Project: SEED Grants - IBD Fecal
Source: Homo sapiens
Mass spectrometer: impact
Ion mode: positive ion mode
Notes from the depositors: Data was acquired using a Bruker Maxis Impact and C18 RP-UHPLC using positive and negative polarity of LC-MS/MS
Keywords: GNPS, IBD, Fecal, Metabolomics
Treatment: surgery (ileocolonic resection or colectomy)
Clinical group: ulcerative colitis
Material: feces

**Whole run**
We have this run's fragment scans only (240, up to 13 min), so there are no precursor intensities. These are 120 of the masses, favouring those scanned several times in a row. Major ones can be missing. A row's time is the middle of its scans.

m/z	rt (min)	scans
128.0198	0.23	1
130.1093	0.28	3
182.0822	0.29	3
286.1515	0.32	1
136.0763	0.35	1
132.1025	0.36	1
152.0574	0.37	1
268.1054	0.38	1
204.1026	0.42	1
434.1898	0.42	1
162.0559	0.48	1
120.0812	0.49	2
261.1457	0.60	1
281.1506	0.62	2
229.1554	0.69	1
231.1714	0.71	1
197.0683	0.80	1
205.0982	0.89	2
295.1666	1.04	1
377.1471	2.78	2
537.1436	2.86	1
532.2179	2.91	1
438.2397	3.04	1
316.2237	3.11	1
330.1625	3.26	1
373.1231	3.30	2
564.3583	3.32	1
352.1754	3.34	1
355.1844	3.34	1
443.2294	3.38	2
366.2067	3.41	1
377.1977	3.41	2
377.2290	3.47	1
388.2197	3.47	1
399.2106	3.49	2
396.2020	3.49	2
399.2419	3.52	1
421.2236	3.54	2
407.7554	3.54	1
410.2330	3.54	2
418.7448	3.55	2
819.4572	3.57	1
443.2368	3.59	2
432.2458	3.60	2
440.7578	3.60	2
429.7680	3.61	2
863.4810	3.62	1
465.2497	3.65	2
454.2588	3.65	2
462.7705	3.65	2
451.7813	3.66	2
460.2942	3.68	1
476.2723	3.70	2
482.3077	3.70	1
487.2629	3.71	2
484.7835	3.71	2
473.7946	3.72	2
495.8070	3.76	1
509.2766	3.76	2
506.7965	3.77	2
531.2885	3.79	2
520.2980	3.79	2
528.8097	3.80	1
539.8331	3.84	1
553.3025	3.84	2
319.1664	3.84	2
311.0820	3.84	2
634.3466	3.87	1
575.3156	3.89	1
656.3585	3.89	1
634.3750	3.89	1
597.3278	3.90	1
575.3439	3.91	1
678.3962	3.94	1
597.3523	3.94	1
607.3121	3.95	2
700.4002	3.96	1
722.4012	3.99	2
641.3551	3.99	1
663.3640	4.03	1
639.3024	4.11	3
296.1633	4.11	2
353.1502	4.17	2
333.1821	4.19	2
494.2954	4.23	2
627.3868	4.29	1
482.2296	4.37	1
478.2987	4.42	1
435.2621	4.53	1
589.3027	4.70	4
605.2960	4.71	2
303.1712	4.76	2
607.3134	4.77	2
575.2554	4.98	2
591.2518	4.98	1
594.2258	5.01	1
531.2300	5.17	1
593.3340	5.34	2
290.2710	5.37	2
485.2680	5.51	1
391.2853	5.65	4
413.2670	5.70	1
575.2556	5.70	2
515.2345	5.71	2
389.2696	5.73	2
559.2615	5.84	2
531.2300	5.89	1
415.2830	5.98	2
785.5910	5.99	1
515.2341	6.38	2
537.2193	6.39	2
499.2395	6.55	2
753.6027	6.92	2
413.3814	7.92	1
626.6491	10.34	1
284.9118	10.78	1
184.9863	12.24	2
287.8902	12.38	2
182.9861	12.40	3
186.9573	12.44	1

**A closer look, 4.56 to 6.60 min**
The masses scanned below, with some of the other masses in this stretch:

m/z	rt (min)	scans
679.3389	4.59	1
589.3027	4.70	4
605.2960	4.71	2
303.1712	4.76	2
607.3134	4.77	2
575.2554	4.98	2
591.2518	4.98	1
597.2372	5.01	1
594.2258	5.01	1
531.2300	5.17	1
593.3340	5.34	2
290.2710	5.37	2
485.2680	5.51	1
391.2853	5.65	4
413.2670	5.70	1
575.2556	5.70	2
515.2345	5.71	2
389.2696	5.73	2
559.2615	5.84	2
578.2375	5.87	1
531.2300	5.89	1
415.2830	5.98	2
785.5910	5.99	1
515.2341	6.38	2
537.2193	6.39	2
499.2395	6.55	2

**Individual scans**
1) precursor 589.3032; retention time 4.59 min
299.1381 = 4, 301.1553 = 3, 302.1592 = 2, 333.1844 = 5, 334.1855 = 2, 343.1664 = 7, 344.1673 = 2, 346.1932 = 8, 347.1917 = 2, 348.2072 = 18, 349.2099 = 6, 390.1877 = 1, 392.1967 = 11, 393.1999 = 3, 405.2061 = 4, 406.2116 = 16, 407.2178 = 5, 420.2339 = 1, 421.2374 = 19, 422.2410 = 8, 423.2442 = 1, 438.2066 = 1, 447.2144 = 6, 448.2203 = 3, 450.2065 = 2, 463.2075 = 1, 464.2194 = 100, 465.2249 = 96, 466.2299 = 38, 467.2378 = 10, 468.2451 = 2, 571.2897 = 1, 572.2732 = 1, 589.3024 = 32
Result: Likely formula C33H40N4O6 ([M+H]+, ion C33H41N4O6+). Class: Tetrapyrroles and derivatives.
Possible structures for C33H40N4O6 [M+H]+ (probability):
13% CC=C1C(=CC2=NC(=Cc3[nH]c(CC4NC(=O)C(CC)=C4C)c(C)c3CCC(=O)O)C(CCC(=O)O)=C2C)NC(=O)C1C (in silico)
87% other
Peak assignments:
589.3024 precursor
467.2378 C30H31N2O3+
465.2249 C26H31N3O5+•
464.2194 C26H30N3O5+
392.1967 C23H26N3O3+
348.2072 C22H26N3O+
346.1932 C22H24N3O+
343.1664 C19H23N2O4+

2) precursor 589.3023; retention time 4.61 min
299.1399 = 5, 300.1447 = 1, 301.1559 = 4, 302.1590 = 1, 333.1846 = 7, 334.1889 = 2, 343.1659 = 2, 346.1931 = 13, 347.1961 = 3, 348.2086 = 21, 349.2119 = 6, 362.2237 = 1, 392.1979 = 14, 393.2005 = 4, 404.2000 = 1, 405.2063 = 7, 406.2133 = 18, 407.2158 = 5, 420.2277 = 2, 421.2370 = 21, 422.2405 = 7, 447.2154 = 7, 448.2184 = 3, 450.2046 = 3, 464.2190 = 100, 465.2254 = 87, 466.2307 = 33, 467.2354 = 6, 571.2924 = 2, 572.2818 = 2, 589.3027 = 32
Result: Likely formula C33H40N4O6 ([M+H]+, ion C33H41N4O6+). Class: Tetrapyrroles and derivatives.
Possible structures for C33H40N4O6 [M+H]+ (probability):
13% CC=C1C(=CC2=NC(=Cc3[nH]c(CC4NC(=O)C(CC)=C4C)c(C)c3CCC(=O)O)C(CCC(=O)O)=C2C)NC(=O)C1C (in silico)
87% other
Peak assignments:
589.3027 precursor
465.2254 C28H33O6+
464.2190 C26H30N3O5+
447.2154 C28H31O5+
406.2133 C24H28N3O3+
392.1979 C23H26N3O3+
348.2086 C22H26N3O+
346.1931 C22H24N3O+
299.1399 C17H19N2O3+

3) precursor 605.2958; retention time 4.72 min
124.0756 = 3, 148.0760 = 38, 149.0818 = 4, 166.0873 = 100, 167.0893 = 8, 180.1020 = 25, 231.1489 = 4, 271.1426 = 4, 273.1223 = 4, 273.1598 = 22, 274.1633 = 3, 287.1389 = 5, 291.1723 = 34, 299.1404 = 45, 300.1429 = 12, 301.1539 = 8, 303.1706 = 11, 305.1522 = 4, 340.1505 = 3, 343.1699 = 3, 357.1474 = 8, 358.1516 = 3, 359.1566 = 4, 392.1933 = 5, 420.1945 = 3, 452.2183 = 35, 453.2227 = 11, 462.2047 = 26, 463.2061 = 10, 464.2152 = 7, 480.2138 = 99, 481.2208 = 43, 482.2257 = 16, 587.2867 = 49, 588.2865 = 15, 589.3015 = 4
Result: Likely formula C33H40N4O7 ([M+H]+, ion C33H41N4O7+). Class: Tetrapyrroles and derivatives.
Peak assignments:
587.2867 C33H39N4O6+
481.2208 C28H33O7+
480.2138 C26H30N3O6+
452.2183 C25H30N3O5+
359.1566 C14H23N4O7+
305.1522 C16H21N2O4+
303.1706 C17H23N2O3+
299.1404 C17H19N2O3+
291.1723 C16H23N2O3+
287.1389 C16H19N2O3+
273.1598 C16H21N2O2+
180.1020 C10H14NO2+
166.0873 C9H12NO2+
148.0760 C9H10NO+

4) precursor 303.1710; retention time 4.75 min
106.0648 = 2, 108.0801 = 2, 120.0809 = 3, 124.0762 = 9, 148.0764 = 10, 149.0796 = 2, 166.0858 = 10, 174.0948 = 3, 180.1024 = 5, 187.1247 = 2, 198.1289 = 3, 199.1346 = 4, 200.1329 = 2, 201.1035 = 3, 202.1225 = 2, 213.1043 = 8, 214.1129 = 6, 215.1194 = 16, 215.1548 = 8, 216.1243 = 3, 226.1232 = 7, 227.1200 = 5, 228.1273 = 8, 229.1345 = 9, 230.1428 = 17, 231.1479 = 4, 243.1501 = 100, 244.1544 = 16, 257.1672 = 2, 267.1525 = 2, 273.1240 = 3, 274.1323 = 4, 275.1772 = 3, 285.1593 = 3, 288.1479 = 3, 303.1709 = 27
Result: Composition C17H23N2O3+; not identified further. Class: Tetrapyrroles and derivatives.
Peak assignments:
303.1709 precursor
243.1501 C15H19N2O+
230.1428 C14H18N2O+•
229.1345 C14H17N2O+
227.1200 C14H15N2O+
226.1232 C15H16NO+
215.1548 C14H19N2+
215.1194 C13H15N2O+
213.1043 C13H13N2O+
180.1024 C10H14NO2+
166.0858 C9H12NO2+
148.0764 C9H10NO+
124.0762 C7H10NO+

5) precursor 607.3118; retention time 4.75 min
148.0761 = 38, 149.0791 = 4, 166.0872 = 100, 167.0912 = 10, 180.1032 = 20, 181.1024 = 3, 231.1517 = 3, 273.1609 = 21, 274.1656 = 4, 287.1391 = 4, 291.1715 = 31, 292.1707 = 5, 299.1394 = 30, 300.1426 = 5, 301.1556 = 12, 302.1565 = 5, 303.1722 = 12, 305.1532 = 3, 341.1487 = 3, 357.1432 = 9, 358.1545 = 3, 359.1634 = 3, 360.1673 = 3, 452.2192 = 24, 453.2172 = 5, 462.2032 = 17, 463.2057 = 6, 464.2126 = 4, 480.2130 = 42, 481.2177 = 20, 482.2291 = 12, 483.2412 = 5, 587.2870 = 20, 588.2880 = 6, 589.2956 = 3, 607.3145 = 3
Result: Tentative composition C33H43N4O7+. Class: Tetrapyrroles and derivatives.
Peak assignments:
607.3145 precursor
483.2412 C28H35O7+
482.2291 C26H32N3O6+
480.2130 C26H30N3O6+
462.2032 C26H28N3O5+
453.2172 C24H29N4O5+
452.2192 C25H30N3O5+
303.1722 C17H23N2O3+
301.1556 C17H21N2O3+
299.1394 C17H19N2O3+
292.1707 C20H22NO+
291.1715 C16H23N2O3+
287.1391 C16H19N2O3+
273.1609 C16H21N2O2+
180.1032 C10H14NO2+
166.0872 C9H12NO2+
148.0761 C9H10NO+

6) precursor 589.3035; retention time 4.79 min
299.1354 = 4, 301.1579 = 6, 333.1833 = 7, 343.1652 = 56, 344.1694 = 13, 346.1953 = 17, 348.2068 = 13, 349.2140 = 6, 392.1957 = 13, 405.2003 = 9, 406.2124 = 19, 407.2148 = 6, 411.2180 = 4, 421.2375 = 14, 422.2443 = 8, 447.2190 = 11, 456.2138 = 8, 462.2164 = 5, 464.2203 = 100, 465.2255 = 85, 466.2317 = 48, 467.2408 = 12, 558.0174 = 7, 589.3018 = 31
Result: Likely formula C33H40N4O6 ([M+H]+, ion C33H41N4O6+). Class: Tetrapyrroles and derivatives.
Possible structures for C33H40N4O6 [M+H]+ (probability):
13% CC=C1C(=CC2=NC(=Cc3[nH]c(CC4NC(=O)C(CC)=C4C)c(C)c3CCC(=O)O)C(CCC(=O)O)=C2C)NC(=O)C1C (in silico)
87% other
Peak assignments:
589.3018 precursor
467.2408 C26H33N3O5+•
465.2255 C28H33O6+
456.2138 C24H30N3O6+
447.2190 C28H31O5+
422.2443 C25H32N3O3+
406.2124 C24H28N3O3+
349.2140 C19H29N2O4+
348.2068 C22H26N3O+
346.1953 C22H24N3O+
343.1652 C19H23N2O4+
333.1833 C18H25N2O4+
299.1354 C12H19N4O5+

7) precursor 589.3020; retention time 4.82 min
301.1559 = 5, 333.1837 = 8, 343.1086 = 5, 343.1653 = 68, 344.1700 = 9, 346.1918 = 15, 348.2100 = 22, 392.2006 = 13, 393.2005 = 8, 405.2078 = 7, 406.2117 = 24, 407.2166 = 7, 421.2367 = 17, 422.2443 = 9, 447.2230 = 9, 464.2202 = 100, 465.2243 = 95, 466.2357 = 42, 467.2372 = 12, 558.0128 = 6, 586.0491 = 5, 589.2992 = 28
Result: Likely formula C33H40N4O6 ([M+H]+, ion C33H41N4O6+). Class: Tetrapyrroles and derivatives.
Possible structures for C33H40N4O6 [M+H]+ (probability):
13% CC=C1C(=CC2=NC(=Cc3[nH]c(CC4NC(=O)C(CC)=C4C)c(C)c3CCC(=O)O)C(CCC(=O)O)=C2C)NC(=O)C1C (in silico)
87% other
Peak assignments:
589.2992 precursor
466.2357 C26H32N3O5+
465.2243 C26H31N3O5+•
464.2202 C26H30N3O5+
447.2230 C22H31N4O6+
422.2443 C25H32N3O3+
405.2078 C26H29O4+
348.2100 C22H26N3O+
346.1918 C22H24N3O+
343.1653 C19H23N2O4+
343.1086 C21H15N2O3+
301.1559 C17H21N2O3+

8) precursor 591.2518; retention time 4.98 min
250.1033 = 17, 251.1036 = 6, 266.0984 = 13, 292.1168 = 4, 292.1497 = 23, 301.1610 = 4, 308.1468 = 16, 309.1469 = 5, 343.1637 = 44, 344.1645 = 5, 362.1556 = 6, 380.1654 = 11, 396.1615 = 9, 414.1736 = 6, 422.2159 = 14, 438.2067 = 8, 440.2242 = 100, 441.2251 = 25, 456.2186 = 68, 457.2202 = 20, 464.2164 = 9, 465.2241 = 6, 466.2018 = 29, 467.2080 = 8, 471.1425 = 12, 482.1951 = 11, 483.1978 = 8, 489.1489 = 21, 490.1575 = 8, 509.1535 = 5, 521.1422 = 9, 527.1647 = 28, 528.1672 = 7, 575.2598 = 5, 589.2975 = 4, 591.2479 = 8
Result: Likely formula C33H35FN2O7 ([M+H]+, ion C33H36FN2O7+).
Peak assignments:
591.2479 precursor
489.1489 C27H22FN2O6+
482.1951 C30H28NO5+
471.1425 C28H23O7+
465.2241 C32H30FO2+
292.1497 C20H19FN+
292.1168 C15H18NO5+
250.1033 C17H13FN+

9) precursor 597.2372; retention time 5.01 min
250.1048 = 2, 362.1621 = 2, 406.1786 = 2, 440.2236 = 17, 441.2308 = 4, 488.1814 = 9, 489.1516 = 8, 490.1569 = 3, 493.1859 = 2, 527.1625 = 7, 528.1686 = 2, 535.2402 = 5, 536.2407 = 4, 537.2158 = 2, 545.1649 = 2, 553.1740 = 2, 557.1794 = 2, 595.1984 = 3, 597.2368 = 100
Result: [M+Na]+ of C33H35FN2O6, probably para-Hydroxyatorvastatin, CC(C)c1c(C(=O)Nc2ccc(O)cc2)c(-c2ccccc2)c(-c2ccc(F)cc2)n1CCC(O)CC(O)CC(=O)O. Class: Pyrroles. Another ion of the same compound would help confirm this.
Peak assignments:
597.2368 precursor
553.1740 C30H27FN2NaO6+
537.2158 C31H31FN2NaO4+
536.2407 C32H35NNaO5+
535.2402 C32H33FN2NaO3+
527.1625 C28H25FN2NaO6+
493.1859 C32H26FO4+
488.1814 C30H27NNaO4+
362.1621 C19H24NO6+

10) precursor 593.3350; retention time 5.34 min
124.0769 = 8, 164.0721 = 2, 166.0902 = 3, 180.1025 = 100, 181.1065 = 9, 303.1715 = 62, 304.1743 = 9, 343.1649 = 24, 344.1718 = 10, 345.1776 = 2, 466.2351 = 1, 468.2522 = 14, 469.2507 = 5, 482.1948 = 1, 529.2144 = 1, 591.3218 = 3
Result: Tentatively Urobilinogen, CCC1=C(C)C(Cc2[nH]c(Cc3[nH]c(CC4NC(=O)C(C)=C4CC)c(C)c3CCC(=O)O)c(CCC(=O)O)c2C)NC1=O (C33H44N4O6, [M+H]+). Class: Tetrapyrroles and derivatives.
Possible structures for C33H44N4O6 [M+H]+ (probability):
65% Urobilinogen, CCC1=C(C)C(Cc2[nH]c(Cc3[nH]c(CC4NC(=O)C(C)=C4CC)c(C)c3CCC(=O)O)c(CCC(=O)O)c2C)NC1=O
6% CCC1=C(C)C(Cc2[nH]c(Cc3[nH]c(CC4NC(=O)C(CC)=C4C)c(C)c3CCC(=O)O)c(CCC(=O)O)c2C)NC1=O
29% other
Peak assignments:
469.2507 C30H33N2O3+
303.1715 C17H23N2O3+
180.1025 C10H14NO2+
124.0769 C7H10NO+

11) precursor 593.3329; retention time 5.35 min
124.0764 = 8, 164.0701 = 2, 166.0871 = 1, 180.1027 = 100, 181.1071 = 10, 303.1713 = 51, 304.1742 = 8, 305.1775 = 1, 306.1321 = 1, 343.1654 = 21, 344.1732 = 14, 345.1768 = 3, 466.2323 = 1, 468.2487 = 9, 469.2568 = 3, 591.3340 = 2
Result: Tentatively Urobilinogen, CCC1=C(C)C(Cc2[nH]c(Cc3[nH]c(CC4NC(=O)C(C)=C4CC)c(C)c3CCC(=O)O)c(CCC(=O)O)c2C)NC1=O (C33H44N4O6, [M+H]+). Class: Tetrapyrroles and derivatives.
Possible structures for C33H44N4O6 [M+H]+ (probability):
65% Urobilinogen, CCC1=C(C)C(Cc2[nH]c(Cc3[nH]c(CC4NC(=O)C(C)=C4CC)c(C)c3CCC(=O)O)c(CCC(=O)O)c2C)NC1=O
6% CCC1=C(C)C(Cc2[nH]c(Cc3[nH]c(CC4NC(=O)C(CC)=C4C)c(C)c3CCC(=O)O)c(CCC(=O)O)c2C)NC1=O
29% other
Peak assignments:
468.2487 C26H34N3O5+
344.1732 C19H24N2O4+•
343.1654 C19H23N2O4+
303.1713 C17H23N2O3+
180.1027 C10H14NO2+
124.0764 C7H10NO+

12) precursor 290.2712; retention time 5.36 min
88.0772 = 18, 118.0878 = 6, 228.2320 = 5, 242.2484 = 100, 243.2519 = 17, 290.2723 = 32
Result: Likely formula C16H35NO3 ([M+H]+, ion C16H36NO3+). Class: Organonitrogen compounds.
Possible structures for C16H35NO3 [M+H]+ (probability):
46% N,N-bis(2-hydroxyethyl)dodecan-1-amine oxide, CCCCCCCCCCCC[N+]([O-])(CCO)CCO
54% other
Peak assignments:
290.2723 precursor
242.2484 C15H32NO+
228.2320 C14H30NO+
118.0878 C5H12NO2+
88.0772 C4H10NO+

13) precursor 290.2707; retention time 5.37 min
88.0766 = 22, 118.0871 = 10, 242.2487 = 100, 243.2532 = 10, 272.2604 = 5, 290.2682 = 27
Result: Tentative composition C16H36NO3+.
Possible structures for C16H36NO3 [M]+ (probability):
43% dodecyl-hydroxy-bis(2-hydroxyethyl)azanium, CCCCCCCCCCCC[N+](O)(CCO)CCO
57% other
Peak assignments:
290.2682 precursor
272.2604 C16H34NO2+
242.2487 C15H32NO+
118.0871 C5H12NO2+
88.0766 C4H10NO+

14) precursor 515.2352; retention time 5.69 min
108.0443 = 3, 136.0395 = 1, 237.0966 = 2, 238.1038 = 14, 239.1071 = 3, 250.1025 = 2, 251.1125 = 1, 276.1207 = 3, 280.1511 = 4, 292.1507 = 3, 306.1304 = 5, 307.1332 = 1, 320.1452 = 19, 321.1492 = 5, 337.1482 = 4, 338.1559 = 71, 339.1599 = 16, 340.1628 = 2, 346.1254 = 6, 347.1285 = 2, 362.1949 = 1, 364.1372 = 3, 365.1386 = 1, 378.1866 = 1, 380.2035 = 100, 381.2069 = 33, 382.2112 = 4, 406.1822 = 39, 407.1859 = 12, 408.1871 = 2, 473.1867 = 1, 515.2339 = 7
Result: Likely formula C31H31FN2O4 ([M+H]+, ion C31H32FN2O4+).
Possible structures for C31H31FN2O4 [M+H]+ (probability):
16% CC(C)c1c(C(=O)Nc2ccc(O)cc2)c(-c2ccccc2)c(-c2ccc(F)cc2)n1CCCCC(=O)O (in silico)
84% other
Peak assignments:
515.2339 precursor
346.1254 C22H17FNO2+
238.1038 C16H13FN+

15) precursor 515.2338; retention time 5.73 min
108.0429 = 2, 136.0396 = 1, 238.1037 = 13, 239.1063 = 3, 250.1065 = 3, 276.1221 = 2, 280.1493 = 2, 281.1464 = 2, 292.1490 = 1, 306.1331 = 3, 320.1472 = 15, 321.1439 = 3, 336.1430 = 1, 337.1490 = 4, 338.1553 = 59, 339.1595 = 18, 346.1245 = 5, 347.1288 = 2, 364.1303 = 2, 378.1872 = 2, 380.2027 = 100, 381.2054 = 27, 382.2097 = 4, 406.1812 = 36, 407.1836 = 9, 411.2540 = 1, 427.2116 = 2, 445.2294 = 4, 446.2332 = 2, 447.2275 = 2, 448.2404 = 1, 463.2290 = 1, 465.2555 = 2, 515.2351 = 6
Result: Likely formula C31H31FN2O4 ([M+H]+, ion C31H32FN2O4+).
Possible structures for C31H31FN2O4 [M+H]+ (probability):
16% CC(C)c1c(C(=O)Nc2ccc(O)cc2)c(-c2ccccc2)c(-c2ccc(F)cc2)n1CCCCC(=O)O (in silico)
84% other
Peak assignments:
515.2351 precursor
346.1245 C22H17FNO2+
320.1472 C21H19FNO+
238.1037 C16H13FN+

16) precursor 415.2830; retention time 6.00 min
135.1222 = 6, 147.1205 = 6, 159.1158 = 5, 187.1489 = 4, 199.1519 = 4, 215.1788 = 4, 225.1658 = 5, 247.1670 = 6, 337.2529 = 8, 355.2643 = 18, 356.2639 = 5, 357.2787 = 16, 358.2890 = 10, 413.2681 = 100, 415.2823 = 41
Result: Composition C24H40NaO4+; not identified further.

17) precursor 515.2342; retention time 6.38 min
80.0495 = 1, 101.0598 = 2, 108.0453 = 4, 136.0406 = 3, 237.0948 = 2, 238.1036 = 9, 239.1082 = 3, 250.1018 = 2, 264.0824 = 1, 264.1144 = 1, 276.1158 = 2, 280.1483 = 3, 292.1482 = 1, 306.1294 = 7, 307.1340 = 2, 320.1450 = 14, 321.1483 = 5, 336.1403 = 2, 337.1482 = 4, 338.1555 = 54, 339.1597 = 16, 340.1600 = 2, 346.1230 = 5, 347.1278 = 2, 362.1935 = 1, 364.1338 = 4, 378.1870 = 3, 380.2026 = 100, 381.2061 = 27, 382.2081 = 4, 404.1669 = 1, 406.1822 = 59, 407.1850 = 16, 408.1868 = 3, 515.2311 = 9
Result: Likely formula C31H31FN2O4 ([M+H]+, ion C31H32FN2O4+).
Possible structures for C31H31FN2O4 [M+H]+ (probability):
16% CC(C)c1c(C(=O)Nc2ccc(O)cc2)c(-c2ccccc2)c(-c2ccc(F)cc2)n1CCCCC(=O)O (in silico)
84% other
Peak assignments:
515.2311 precursor
346.1230 C22H17FNO2+
238.1036 C16H13FN+

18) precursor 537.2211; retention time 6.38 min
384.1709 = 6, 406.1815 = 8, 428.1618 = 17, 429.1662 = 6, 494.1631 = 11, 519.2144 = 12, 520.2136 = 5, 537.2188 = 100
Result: Appears at about the same time as scan 17, and together they fit one molecule, C31H31FN2O4, as [M+H]+ there and [M+Na]+ here. That would make the ion C31H31FN2NaO4+.
Peak assignments:
537.2188 precursor
520.2136 C31H30FN2NaO3+•
494.1631 C28H24FN2NaO4+•

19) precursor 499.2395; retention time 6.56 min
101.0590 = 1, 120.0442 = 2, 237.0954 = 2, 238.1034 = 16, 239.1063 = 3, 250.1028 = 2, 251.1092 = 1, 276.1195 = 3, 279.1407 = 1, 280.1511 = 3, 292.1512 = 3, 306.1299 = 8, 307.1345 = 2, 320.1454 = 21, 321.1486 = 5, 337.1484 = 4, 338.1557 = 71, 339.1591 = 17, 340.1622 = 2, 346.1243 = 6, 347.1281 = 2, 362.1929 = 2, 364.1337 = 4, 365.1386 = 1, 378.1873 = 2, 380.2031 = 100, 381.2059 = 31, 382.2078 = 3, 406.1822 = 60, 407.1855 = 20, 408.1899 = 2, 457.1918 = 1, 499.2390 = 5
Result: [M+H]+ of C31H31FN2O3, probably CC(C)c1c(C(=O)Nc2ccccc2)c(-c2ccccc2)c(-c2ccc(F)cc2)n1CCCCC(=O)O. Class: Pyrroles.
Possible structures for C31H31FN2O3 [M+H]+ (probability):
74% CC(C)c1c(C(=O)Nc2ccccc2)c(-c2ccccc2)c(-c2ccc(F)cc2)n1CCCCC(=O)O
26% other
Peak assignments:
499.2390 precursor
346.1243 C22H17FNO2+
238.1034 C16H13FN+

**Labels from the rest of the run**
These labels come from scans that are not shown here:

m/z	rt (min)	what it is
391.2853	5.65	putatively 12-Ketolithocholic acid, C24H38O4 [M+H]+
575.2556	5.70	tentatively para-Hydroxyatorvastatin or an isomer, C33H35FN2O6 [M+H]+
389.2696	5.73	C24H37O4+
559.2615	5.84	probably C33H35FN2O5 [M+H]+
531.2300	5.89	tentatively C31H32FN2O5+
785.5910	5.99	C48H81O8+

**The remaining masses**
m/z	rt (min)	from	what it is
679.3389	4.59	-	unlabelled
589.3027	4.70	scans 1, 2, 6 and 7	probably C33H40N4O6 [M+H]+
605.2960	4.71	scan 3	probably C33H40N4O7 [M+H]+
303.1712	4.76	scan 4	C17H23N2O3+
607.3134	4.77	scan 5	tentatively C33H43N4O7+
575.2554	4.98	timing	probably [M+H]+ of the molecule that gives 597.2372 (likely para-Hydroxyatorvastatin)
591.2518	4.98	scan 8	probably C33H35FN2O7 [M+H]+
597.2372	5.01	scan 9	likely para-Hydroxyatorvastatin, C33H35FN2O6 [M+Na]+
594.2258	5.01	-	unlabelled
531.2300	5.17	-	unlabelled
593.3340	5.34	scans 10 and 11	tentatively Urobilinogen, C33H44N4O6 [M+H]+
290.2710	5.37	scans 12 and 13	probably C16H35NO3 [M+H]+
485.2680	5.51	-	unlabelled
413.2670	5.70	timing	probably [M+Na]+ of the molecule that gives 391.2853 (putatively 12-Ketolithocholic acid)
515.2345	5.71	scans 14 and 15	probably C31H31FN2O4 [M+H]+
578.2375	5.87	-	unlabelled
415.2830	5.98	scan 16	probably C24H40NaO4+
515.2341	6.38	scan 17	probably C31H31FN2O4 [M+H]+
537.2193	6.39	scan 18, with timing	probably [M+Na]+ of the molecule that gives 515.2341 (C31H31FN2O4)
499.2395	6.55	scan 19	likely CC(C)c1c(C(=O)Nc2ccccc2)c(-c2ccccc2)c(-c2ccc(F)cc2)n1CCCCC(=O)O, C31H31FN2O3 [M+H]+

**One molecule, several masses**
- At 5.01 min, 2 masses probably come from one molecule, likely para-Hydroxyatorvastatin (C33H35FN2O6): 597.2372 [M+Na]+ and 575.2554 [M+H]+.
- At 5.65 min, 2 masses probably come from one molecule, putatively 12-Ketolithocholic acid (C24H38O4): 391.2853 [M+H]+ and 413.2670 [M+Na]+.
- At 6.38 min, 2 masses probably come from one molecule, C31H31FN2O4: 515.2341 [M+H]+ and 537.2193 [M+Na]+.